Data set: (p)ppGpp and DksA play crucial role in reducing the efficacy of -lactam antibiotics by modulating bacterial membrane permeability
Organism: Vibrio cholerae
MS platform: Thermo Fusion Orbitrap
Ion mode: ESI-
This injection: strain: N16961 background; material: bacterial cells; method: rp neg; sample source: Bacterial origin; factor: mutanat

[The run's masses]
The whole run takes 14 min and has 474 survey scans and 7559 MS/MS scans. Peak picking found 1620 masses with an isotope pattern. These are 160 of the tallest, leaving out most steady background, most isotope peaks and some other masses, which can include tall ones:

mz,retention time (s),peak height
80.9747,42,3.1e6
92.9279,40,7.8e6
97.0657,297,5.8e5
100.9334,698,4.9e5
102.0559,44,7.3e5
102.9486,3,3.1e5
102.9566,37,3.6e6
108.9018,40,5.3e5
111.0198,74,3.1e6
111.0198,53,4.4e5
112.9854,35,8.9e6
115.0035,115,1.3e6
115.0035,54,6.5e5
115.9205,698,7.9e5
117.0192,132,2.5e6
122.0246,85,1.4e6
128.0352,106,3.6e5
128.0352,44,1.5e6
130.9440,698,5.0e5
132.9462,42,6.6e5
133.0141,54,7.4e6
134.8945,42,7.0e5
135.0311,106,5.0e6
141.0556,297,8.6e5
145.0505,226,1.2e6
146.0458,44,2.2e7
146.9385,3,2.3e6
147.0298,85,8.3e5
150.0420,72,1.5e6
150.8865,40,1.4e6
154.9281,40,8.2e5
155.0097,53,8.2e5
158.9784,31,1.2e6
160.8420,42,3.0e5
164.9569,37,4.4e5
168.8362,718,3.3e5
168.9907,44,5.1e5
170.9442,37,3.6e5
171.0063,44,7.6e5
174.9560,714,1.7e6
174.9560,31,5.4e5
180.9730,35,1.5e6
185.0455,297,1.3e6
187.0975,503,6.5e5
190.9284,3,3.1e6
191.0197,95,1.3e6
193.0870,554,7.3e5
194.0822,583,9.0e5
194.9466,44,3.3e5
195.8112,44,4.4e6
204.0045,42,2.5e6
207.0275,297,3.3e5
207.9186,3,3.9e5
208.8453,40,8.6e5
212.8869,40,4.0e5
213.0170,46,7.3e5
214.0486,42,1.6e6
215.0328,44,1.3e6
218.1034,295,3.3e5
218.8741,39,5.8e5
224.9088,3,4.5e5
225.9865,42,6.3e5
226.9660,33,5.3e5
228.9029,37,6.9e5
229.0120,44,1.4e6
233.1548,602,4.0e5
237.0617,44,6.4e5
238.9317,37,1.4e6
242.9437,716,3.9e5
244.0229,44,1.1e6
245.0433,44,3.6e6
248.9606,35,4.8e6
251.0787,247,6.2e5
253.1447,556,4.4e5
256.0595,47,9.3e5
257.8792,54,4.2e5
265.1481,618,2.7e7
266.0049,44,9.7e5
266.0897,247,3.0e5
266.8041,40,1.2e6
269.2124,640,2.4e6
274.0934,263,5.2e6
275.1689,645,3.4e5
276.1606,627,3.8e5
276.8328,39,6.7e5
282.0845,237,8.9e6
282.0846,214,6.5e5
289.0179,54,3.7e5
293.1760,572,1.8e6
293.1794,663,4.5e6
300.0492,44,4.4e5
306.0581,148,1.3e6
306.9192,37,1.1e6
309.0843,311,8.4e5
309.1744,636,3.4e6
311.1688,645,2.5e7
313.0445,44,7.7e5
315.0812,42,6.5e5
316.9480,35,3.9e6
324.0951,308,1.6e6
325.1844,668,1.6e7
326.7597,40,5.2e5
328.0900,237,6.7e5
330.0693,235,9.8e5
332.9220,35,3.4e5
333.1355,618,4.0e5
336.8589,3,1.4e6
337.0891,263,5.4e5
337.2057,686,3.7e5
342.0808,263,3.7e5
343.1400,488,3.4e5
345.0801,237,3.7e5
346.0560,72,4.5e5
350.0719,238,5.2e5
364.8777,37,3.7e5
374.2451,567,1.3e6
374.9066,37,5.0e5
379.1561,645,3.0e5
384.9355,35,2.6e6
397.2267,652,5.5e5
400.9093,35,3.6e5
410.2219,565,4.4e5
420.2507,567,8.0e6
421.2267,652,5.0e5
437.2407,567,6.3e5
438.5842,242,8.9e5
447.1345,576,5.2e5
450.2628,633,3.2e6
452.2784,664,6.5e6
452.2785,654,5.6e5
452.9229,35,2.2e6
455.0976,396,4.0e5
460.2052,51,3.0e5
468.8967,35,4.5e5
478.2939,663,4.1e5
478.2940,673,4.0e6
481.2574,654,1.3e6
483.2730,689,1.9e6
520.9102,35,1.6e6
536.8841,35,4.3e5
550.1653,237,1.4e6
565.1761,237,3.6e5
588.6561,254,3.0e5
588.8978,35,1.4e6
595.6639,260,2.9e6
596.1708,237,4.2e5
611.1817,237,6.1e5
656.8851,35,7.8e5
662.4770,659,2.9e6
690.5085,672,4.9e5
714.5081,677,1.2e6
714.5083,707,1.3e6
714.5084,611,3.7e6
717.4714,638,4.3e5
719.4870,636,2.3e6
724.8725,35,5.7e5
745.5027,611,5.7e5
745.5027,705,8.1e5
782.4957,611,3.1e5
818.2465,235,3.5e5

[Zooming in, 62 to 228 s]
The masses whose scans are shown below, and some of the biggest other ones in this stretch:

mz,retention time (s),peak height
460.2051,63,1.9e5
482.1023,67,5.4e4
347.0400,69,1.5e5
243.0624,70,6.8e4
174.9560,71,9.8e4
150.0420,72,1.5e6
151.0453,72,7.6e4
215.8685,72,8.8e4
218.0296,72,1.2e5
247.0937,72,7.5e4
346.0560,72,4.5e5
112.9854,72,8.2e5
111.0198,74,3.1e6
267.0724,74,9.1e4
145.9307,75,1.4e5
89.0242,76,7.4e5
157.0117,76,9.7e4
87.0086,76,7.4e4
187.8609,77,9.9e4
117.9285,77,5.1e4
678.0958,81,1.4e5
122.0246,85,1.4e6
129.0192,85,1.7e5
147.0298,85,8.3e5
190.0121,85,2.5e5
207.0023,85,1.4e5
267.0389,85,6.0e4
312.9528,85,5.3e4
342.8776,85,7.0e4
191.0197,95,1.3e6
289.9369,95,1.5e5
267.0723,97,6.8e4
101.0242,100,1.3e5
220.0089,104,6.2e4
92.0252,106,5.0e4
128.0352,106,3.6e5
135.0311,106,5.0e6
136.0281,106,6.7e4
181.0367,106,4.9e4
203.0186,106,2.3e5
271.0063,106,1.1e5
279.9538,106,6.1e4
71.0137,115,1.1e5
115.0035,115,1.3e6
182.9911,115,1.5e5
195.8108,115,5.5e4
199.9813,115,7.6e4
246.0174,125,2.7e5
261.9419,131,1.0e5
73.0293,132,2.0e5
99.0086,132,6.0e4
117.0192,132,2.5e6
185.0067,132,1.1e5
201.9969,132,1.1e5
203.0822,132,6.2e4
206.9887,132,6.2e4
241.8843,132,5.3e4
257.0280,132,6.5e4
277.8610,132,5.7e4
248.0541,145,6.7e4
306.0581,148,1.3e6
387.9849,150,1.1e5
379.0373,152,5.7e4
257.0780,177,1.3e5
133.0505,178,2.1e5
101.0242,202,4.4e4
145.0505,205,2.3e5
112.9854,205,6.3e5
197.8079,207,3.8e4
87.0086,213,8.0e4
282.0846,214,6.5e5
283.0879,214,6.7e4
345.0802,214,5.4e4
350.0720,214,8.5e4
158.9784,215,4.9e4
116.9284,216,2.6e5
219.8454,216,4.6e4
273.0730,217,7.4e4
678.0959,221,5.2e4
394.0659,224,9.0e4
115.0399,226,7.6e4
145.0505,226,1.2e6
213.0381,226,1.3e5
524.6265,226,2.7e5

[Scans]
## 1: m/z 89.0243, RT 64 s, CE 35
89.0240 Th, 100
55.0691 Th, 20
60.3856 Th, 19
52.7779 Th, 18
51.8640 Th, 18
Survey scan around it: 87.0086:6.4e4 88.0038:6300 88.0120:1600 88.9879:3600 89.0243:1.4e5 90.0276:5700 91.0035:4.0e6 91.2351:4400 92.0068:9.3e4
Best ion formula, uncertain: C3H5O3-. A better scan would help confirm this.

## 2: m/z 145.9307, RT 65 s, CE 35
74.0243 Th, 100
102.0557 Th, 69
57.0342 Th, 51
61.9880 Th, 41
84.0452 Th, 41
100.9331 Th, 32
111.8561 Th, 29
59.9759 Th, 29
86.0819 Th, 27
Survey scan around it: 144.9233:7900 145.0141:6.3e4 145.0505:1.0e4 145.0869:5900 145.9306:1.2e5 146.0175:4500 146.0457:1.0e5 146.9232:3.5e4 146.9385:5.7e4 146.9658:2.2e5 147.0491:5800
Likely inorganic or metal-containing ion. A better scan would help confirm this.

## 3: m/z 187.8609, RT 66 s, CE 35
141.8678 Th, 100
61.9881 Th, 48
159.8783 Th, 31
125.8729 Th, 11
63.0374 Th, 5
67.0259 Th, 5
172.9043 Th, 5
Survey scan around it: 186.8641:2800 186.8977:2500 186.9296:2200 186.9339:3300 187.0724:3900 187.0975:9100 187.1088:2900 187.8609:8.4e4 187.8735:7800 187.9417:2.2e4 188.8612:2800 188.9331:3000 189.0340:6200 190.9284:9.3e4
Likely inorganic or metal-containing ion. A better scan would help confirm this.

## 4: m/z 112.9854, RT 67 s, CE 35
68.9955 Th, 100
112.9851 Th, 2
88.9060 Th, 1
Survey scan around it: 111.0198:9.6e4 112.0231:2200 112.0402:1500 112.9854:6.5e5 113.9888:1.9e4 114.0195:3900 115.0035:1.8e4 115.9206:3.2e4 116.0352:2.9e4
Likely Trifluoroacetic acid, O=C(O)C(F)(F)F (C2HF3O2, [M-H]-). Class: Carboxylic acids and derivatives. A better scan would help confirm this.
Chance of each structure for C2HF3O2 [M-H]-: Trifluoroacetic acid, O=C(O)C(F)(F)F, p=0.77 | other, p=0.23
Annotated peaks: 112.9851 = precursor | 68.9955 = CF3- loss of CO2

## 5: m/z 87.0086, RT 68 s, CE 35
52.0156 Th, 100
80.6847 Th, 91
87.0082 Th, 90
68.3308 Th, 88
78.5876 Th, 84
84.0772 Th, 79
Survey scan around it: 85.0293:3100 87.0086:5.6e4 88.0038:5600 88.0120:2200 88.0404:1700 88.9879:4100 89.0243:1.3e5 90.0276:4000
Best ion formula, uncertain: C3H3O3-. This ion alone may not settle the call. Some main peaks are unassigned, so the spectrum may be mixed.

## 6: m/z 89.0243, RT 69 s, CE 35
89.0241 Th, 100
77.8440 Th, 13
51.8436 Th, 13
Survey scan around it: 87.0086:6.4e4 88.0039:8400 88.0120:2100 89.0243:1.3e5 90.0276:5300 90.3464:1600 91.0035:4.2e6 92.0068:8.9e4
Best ion formula, uncertain: C3H5O3-. A better scan would help confirm this.

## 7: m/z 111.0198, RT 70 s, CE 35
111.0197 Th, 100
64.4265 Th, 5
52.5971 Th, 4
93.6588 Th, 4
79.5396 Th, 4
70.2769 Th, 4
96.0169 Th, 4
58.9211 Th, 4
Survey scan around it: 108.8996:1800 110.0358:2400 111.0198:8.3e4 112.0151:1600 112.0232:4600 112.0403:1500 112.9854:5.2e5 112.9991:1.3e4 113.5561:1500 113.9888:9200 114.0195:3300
Composition C4H3N2O2-; not identified further. May be an in-source fragment.

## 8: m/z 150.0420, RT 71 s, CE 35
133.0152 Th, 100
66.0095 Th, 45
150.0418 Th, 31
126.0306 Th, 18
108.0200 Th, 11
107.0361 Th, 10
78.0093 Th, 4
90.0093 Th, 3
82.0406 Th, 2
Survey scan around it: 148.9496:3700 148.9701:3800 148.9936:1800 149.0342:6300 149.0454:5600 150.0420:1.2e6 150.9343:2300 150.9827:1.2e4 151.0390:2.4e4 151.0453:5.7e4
Neutral formula C5H5N5O ([M-H]-); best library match guanine, SMILES Nc1nc2nc[nH]c2c(=O)[nH]1. No standard was run, so an isomer is possible. Belongs to Organoheterocyclic compounds > Imidazopyrimidines.
Annotated peaks: 150.0418 = precursor | 108.0200 = C4H2N3O- loss of CH2N2 | 107.0361 = C4H3N4- loss of HNCO | 90.0093 = C4N3- loss of CH4N2O | 82.0406 = C3H4N3- loss of C2N2O | 78.0093 = C3N3- loss of C2H4N2O

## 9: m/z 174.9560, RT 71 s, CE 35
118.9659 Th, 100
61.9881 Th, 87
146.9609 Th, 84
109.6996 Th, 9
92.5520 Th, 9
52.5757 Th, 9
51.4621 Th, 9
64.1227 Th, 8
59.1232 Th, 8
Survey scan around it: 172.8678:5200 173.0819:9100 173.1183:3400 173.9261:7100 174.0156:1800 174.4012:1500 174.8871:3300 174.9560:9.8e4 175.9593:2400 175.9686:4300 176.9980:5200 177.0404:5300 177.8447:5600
Likely inorganic or metal-containing ion.

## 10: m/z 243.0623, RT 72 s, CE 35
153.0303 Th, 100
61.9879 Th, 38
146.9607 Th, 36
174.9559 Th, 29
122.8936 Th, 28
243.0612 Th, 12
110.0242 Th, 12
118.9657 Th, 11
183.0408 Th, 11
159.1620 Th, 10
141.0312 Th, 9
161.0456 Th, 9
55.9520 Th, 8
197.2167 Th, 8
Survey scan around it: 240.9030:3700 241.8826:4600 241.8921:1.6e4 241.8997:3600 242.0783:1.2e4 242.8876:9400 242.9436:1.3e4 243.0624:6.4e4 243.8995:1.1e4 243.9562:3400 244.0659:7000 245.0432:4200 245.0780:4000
Composition C9H11N2O6-; not identified further.
Annotated peaks: 243.0612 = precursor | 183.0408 = C7H7N2O4- loss of C2H4O2 | 161.0456 = C6H9O5- loss of C3H2N2O | 153.0303 = C6H5N2O3- loss of C3H6O3 | 141.0312 = C5H5N2O3- | 110.0242 = C5H4NO2-

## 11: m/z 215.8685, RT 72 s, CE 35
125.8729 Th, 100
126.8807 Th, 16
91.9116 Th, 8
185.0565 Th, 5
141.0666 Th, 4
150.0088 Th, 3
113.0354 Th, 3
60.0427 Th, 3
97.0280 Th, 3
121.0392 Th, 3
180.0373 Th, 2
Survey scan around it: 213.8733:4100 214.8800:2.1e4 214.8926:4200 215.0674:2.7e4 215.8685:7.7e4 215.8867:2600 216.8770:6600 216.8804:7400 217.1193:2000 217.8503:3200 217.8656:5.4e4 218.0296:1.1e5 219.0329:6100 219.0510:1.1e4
Likely inorganic or metal-containing ion.

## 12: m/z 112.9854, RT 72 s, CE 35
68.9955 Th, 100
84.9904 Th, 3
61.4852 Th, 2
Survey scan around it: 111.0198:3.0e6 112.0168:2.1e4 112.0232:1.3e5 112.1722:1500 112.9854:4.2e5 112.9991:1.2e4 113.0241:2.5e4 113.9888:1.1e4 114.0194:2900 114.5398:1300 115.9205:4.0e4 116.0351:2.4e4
Likely Trifluoroacetic acid, O=C(O)C(F)(F)F (C2HF3O2, [M-H]-). Class: Carboxylic acids and derivatives.
Chance of each structure for C2HF3O2 [M-H]-: Trifluoroacetic acid, O=C(O)C(F)(F)F, p=0.81 | other, p=0.19
Annotated peaks: 68.9955 = CF3- loss of CO2

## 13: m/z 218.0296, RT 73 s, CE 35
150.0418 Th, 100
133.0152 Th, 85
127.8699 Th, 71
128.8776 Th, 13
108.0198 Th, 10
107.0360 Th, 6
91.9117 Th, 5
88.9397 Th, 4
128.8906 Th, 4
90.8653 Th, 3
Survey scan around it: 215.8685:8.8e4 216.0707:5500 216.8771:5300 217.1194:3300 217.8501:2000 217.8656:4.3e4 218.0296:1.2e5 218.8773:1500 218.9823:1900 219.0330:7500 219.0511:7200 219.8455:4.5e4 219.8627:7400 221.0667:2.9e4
Appears at about the same time as scan 8, and together they fit one molecule, C5H5N5O, as [M-H]- there and [M-H+HCOONa]- here. Likely guanine, Nc1nc(O)c2[nH]cnc2n1 (C5H5N5O, [M-H+HCOONa]-). This ion alone may not settle the call.
Annotated peaks: 150.0418 = C5H4N5O- loss of CHNaO2 | 108.0198 = C4H2N3O- | 107.0360 = C4H3N4-

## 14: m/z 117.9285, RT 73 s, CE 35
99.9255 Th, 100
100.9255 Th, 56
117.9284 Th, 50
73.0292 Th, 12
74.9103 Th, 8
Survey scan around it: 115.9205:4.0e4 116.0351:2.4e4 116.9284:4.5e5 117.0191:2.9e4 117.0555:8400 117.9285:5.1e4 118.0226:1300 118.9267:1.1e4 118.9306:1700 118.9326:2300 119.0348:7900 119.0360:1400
Likely inorganic or metal-containing ion.

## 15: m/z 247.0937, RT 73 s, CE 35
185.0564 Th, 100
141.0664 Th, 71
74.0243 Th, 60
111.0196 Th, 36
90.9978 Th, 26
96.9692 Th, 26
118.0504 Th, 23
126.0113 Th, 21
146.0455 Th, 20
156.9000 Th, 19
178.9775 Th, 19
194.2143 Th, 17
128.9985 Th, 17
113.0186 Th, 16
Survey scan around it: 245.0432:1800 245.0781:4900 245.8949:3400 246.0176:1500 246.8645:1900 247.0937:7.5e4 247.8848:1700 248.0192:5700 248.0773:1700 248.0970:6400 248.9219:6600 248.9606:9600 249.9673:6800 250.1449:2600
Likely Glu-Thr, CC(O)C(NC(=O)C(N)CCC(=O)O)C(=O)O or a close isomer (C9H16N2O6, [M-H]-). Class: Carboxylic acids and derivatives.
Chance of each structure for C9H16N2O6 [M-H]-: Glu-Thr, CC(O)C(NC(=O)C(N)CCC(=O)O)C(=O)O, p=0.32 | gamma-glutamylthreonine, CC(O)C(NC(=O)CCC(N)C(=O)O)C(=O)O, p=0.19 | other, p=0.49
Annotated peaks: 185.0564 = C7H9N2O4- loss of C2H6O2 | 146.0455 = C5H8NO4- | 141.0664 = C6H9N2O2- | 118.0504 = C4H8NO3- | 111.0196 = C4H3N2O2- | 74.0243 = C2H4NO2-

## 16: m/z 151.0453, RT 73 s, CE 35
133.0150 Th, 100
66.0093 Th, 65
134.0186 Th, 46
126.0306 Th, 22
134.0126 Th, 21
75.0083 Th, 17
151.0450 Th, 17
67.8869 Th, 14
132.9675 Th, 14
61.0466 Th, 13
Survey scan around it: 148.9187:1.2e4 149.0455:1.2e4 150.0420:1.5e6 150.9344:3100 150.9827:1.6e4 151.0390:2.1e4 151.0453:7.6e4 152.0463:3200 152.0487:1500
Likely guanine, Nc1nc(O)c2[nH]cnc2n1 (C5H5N5O, [M-H]-). The selected precursor is its M+1 isotope peak.

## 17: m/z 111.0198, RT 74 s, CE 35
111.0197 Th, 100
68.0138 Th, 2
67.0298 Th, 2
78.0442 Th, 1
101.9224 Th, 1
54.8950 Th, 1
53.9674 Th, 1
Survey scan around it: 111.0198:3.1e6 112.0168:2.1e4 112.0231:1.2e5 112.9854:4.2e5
Best ion formula, uncertain: C4H3N2O2-. May be an in-source fragment.
Annotated peaks: 111.0197 = precursor | 68.0138 = C3H2NO- loss of HNCO | 67.0298 = C3H3N2- loss of CO2

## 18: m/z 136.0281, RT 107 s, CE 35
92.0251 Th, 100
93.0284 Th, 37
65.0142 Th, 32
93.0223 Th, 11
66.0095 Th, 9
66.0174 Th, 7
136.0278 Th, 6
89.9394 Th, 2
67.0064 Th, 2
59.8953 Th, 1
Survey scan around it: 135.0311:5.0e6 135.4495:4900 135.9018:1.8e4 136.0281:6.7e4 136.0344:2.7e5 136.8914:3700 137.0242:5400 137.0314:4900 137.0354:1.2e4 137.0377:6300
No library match. No formula scored well. The spectrum may be mixed.

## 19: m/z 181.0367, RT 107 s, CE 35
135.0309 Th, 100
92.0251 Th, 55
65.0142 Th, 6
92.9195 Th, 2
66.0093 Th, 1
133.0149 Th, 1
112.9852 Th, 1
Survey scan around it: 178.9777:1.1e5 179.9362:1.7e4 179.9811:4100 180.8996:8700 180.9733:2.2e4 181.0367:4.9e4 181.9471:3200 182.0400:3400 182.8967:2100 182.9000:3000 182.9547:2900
Composition C6H5N4O3-; not identified further.
Annotated peaks: 135.0309 = C5H3N4O- loss of CH2O2 | 92.0251 = C4H2N3- loss of C2H3NO3 | 65.0142 = C3HN2-

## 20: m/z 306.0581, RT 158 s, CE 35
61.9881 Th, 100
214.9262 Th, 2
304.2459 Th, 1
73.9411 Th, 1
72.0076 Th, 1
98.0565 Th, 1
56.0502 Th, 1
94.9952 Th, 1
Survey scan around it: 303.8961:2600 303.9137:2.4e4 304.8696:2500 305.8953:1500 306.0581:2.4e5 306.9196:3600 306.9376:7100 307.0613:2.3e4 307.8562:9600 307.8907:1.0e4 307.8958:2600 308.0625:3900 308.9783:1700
Level 4: C9H12N3O9-.

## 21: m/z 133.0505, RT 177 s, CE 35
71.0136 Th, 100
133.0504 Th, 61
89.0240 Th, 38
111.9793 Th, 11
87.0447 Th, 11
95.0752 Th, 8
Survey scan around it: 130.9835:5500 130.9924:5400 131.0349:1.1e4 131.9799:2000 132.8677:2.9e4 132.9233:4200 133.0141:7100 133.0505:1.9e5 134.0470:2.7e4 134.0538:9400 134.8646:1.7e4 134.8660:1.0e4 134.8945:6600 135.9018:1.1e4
Composition C5H9O4-; not identified further.
Annotated peaks: 133.0504 = precursor | 89.0240 = C3H5O3- loss of C2H4O | 87.0447 = C4H7O2- loss of CH2O2 | 71.0136 = C3H3O2- loss of C2H6O2

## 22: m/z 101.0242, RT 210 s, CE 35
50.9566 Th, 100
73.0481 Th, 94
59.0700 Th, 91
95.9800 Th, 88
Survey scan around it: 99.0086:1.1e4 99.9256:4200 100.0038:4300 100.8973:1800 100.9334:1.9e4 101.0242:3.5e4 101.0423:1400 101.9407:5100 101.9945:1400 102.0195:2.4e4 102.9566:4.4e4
Best ion formula, uncertain: C4H5O3-. May be an in-source fragment. Some main peaks are unassigned, so the spectrum may be mixed.

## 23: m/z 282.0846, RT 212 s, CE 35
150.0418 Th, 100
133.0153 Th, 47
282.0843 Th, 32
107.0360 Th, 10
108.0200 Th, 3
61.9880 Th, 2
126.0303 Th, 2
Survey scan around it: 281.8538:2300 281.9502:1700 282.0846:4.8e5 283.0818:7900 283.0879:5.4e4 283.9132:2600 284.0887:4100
[M-H]-, C10H13N5O5, Nc1nc(=O)c2ncn(C3OC(CO)C(O)C3O)c2[nH]1, Guanosine [level 2]. Class: Nucleosides, nucleotides, and analogues / Purine nucleosides.
Annotated peaks: 282.0843 = precursor | 150.0418 = C5H4N5O- (piece *n1cnc2c(=O)nc(N)[nH]c21) | 126.0303 = C4H4N3O2- | 108.0200 = C4H2N3O- | 107.0360 = C4H3N4-

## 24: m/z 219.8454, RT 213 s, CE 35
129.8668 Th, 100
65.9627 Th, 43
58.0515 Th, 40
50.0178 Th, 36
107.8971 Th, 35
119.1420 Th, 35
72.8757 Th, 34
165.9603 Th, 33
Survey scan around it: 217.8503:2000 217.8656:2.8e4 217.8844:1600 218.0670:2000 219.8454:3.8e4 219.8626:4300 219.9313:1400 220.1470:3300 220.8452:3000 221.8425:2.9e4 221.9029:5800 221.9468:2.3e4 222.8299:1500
Likely inorganic or metal-containing ion.

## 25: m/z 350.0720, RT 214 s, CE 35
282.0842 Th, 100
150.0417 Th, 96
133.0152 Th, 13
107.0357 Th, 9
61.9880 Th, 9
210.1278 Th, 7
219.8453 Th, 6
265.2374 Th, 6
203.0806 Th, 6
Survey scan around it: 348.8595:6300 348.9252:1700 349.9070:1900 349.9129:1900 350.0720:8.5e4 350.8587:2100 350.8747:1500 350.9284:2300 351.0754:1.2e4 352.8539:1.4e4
Appears at about the same time as scan 23, and together they fit one molecule, C10H13N5O5, as [M-H]- there and [M-H+HCOONa]- here. [M-H+HCOONa]- of C10H13N5O5; a weak lead is Guanosine, Nc1nc2c(ncn2C2OC(CO)C(O)C2O)c(=O)[nH]1 or something close to it. This ion alone may not settle the call.
Annotated peaks: 282.0842 = C10H12N5O5- loss of CHNaO2 | 203.0806 = C9H12N2NaO2- | 150.0417 = C5H4N5O-

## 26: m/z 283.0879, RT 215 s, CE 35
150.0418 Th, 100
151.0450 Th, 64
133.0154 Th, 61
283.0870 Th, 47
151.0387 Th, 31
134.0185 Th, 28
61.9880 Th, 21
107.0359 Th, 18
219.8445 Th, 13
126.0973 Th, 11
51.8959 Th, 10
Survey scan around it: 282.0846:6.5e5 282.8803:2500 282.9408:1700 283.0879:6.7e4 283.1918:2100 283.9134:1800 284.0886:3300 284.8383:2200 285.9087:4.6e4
Composition C10H12N5O5-; not identified further. The selected precursor is its M+1 isotope peak.

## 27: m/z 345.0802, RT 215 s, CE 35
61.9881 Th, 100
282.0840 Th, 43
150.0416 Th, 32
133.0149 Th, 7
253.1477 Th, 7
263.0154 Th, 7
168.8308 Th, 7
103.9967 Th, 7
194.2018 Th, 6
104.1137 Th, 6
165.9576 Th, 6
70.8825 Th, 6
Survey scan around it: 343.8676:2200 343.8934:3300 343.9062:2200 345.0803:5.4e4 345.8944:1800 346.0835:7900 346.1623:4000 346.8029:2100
Appears at about the same time as scan 23, and together they fit one molecule, C10H13N5O5, as [M-H]- there and [M+NO3]- here. Going by this scan only: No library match. No formula scored well.

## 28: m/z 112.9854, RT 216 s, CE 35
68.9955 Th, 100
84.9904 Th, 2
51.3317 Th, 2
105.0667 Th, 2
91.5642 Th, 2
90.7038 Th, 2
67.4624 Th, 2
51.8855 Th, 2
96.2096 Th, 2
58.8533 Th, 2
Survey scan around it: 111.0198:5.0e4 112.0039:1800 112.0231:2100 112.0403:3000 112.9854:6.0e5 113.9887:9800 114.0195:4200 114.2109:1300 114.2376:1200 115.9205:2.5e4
Tentatively Trifluoroacetic acid, O=C(O)C(F)(F)F (C2HF3O2, [M-H]-). Class: Carboxylic acids and derivatives.
Chance of each structure for C2HF3O2 [M-H]-: Trifluoroacetic acid, O=C(O)C(F)(F)F, p=0.51 | other, p=0.49
Annotated peaks: 68.9955 = CF3- loss of CO2

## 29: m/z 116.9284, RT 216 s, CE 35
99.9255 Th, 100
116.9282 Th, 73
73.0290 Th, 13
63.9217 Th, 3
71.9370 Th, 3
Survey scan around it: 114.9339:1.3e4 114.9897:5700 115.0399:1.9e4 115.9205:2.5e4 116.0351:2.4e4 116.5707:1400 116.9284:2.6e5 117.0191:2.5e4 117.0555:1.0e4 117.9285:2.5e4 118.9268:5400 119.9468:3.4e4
Likely inorganic or metal-containing ion.

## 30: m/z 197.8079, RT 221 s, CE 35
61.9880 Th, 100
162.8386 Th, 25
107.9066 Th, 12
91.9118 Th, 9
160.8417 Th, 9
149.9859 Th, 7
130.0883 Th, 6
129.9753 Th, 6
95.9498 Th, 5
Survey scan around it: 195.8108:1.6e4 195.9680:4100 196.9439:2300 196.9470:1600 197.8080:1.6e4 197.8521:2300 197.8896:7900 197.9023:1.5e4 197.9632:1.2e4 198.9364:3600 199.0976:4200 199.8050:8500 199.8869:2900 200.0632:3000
Likely inorganic or metal-containing ion. A better scan would help confirm this. The spectrum may be mixed.

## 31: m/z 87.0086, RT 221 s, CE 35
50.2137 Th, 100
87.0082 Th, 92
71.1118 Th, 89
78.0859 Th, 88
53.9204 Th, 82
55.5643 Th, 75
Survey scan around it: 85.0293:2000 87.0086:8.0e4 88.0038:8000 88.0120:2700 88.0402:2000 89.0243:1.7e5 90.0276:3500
Best ion formula, uncertain: C3H3O3-. May be an in-source fragment. Some main peaks are unassigned, so the spectrum may be mixed.

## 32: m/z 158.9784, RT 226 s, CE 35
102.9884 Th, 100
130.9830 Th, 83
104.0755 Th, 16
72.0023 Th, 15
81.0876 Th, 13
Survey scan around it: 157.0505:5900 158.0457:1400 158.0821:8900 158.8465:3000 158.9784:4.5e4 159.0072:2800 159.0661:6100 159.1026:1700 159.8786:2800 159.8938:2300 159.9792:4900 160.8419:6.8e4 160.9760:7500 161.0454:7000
Likely magnesium adduct ion: MgC3H3O6-. A better scan would help confirm this.

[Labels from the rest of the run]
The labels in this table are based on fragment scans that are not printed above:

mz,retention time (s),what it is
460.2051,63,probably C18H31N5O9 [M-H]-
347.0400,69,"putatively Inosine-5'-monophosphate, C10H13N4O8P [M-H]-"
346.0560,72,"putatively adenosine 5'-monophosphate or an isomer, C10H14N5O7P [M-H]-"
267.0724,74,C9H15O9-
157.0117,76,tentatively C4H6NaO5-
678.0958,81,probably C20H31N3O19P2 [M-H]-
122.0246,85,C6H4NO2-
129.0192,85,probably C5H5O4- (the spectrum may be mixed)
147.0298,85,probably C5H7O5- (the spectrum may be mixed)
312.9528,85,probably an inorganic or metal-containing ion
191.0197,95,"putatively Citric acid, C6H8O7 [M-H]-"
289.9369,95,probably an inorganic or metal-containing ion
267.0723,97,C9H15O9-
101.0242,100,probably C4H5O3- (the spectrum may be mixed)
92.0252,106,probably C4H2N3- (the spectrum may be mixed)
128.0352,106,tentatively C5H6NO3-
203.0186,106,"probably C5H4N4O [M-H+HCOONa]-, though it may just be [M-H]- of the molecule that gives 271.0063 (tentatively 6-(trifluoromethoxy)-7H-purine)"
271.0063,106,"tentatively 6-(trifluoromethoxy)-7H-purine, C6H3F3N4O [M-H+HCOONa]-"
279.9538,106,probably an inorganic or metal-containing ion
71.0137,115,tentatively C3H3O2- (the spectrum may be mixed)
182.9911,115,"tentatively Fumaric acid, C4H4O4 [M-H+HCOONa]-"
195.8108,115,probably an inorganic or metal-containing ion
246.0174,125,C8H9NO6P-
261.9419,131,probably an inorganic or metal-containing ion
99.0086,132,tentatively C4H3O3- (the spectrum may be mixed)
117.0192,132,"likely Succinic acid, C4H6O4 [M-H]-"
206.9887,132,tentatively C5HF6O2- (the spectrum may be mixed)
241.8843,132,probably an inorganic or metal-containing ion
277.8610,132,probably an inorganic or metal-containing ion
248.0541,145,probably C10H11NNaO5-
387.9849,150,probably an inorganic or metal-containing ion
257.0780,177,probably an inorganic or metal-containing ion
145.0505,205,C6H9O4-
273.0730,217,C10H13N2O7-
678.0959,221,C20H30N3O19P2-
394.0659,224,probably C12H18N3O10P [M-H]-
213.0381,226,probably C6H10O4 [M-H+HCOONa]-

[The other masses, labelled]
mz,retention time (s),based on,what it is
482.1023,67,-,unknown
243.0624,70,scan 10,C9H11N2O6-
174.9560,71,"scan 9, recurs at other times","probably an inorganic or metal-containing ion (perhaps background, or a peak's tail)"
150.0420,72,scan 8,"putatively guanine, C5H5N5O [M-H]-"
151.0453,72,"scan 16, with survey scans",probably an isotope peak of 150.0420
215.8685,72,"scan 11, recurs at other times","probably an inorganic or metal-containing ion (perhaps background, or a peak's tail)"
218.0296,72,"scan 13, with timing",probably [M-H+HCOONa]- of the molecule that gives 150.0420 (putatively guanine)
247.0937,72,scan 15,"likely Glu-Thr or an isomer, C9H16N2O6 [M-H]-"
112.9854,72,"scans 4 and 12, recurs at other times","likely Trifluoroacetic acid, C2HF3O2 [M-H]-, usually a lab contaminant (perhaps background, or a peak's tail)"
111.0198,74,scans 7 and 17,probably C4H3N2O2-
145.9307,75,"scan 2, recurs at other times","probably an inorganic or metal-containing ion (perhaps background, or a peak's tail)"
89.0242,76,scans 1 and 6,tentatively C3H5O3-
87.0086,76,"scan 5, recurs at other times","tentatively C3H3O3- (the spectrum may be mixed) (perhaps background, or a peak's tail)"
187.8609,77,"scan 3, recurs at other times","probably an inorganic or metal-containing ion (perhaps background, or a peak's tail)"
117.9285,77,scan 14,probably an inorganic or metal-containing ion
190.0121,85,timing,probably [M-H+HCOONa]- of the molecule that gives 122.0246 (C6H5NO2)
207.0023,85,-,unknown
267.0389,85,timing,probably [2M+Na-2H]- of the molecule that gives 122.0246 (C6H5NO2)
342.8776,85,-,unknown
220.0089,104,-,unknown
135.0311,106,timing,probably [M-H]- of the molecule that gives 181.0367 (C5H4N4O)
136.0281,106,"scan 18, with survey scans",probably an isotope peak of 135.0311
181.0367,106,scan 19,"C6H5N4O3-, which with 135.0311 fits [M+HCOO]- of C5H4N4O"
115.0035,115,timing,probably [M-H]- of the molecule that gives 182.9911 (tentatively Fumaric acid)
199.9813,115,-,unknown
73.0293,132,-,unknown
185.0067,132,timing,probably [M-H+HCOONa]- of the molecule that gives 117.0192 (likely Succinic acid)
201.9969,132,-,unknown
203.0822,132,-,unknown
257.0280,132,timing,probably [2M+Na-2H]- of the molecule that gives 117.0192 (likely Succinic acid)
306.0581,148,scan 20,C9H12N3O9-
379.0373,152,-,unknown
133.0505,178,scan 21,C5H9O4-
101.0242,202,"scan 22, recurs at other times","tentatively C4H5O3- (the spectrum may be mixed) (perhaps background, or a peak's tail)"
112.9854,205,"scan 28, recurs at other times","tentatively Trifluoroacetic acid, C2HF3O2 [M-H]-, usually a lab contaminant (perhaps background, or a peak's tail)"
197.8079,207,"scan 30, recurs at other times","probably an inorganic or metal-containing ion (perhaps background, or a peak's tail)"
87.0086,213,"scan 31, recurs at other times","tentatively C3H3O3- (the spectrum may be mixed) (perhaps background, or a peak's tail)"
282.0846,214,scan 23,"putatively Guanosine, C10H13N5O5 [M-H]-"
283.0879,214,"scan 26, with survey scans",probably an isotope peak of 282.0846
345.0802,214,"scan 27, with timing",probably [M+NO3]- of the molecule that gives 282.0846 (putatively Guanosine)
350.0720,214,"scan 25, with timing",probably [M-H+HCOONa]- of the molecule that gives 282.0846 (putatively Guanosine)
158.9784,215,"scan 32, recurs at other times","probably a magnesium adduct ion (perhaps background, or a peak's tail)"
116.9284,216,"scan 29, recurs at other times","probably an inorganic or metal-containing ion (perhaps background, or a peak's tail)"
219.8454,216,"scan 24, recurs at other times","probably an inorganic or metal-containing ion (perhaps background, or a peak's tail)"
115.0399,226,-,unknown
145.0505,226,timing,probably [M-H]- of the molecule that gives 213.0381 (C6H10O4)
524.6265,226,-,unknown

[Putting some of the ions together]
- At 72 s, 2 masses probably come from one molecule, putatively guanine (C5H5N5O): 150.0420 [M-H]- and 218.0296 [M-H+HCOONa]-.
- At 85 s, 3 masses probably come from one molecule, C6H5NO2: 122.0246 [M-H]-, 190.0121 [M-H+HCOONa]- and 267.0389 [2M+Na-2H]-.
- At 106 s, 2 masses probably come from one molecule, C5H4N4O: 181.0367 [M+HCOO]- and 135.0311 [M-H]-.
- At 115 s, 2 masses probably come from one molecule, tentatively Fumaric acid (C4H4O4): 182.9911 [M-H+HCOONa]- and 115.0035 [M-H]-.
- At 132 s, 3 masses probably come from one molecule, likely Succinic acid (C4H6O4): 117.0192 [M-H]-, 185.0067 [M-H+HCOONa]- and 257.0280 [2M+Na-2H]-.
- At 214 s, 3 masses probably come from one molecule, putatively Guanosine (C10H13N5O5): 282.0846 [M-H]-, 345.0802 [M+NO3]- and 350.0720 [M-H+HCOONa]-.
- At 226 s, 2 masses probably come from one molecule, C6H10O4: 213.0381 [M-H+HCOONa]- and 145.0505 [M-H]-.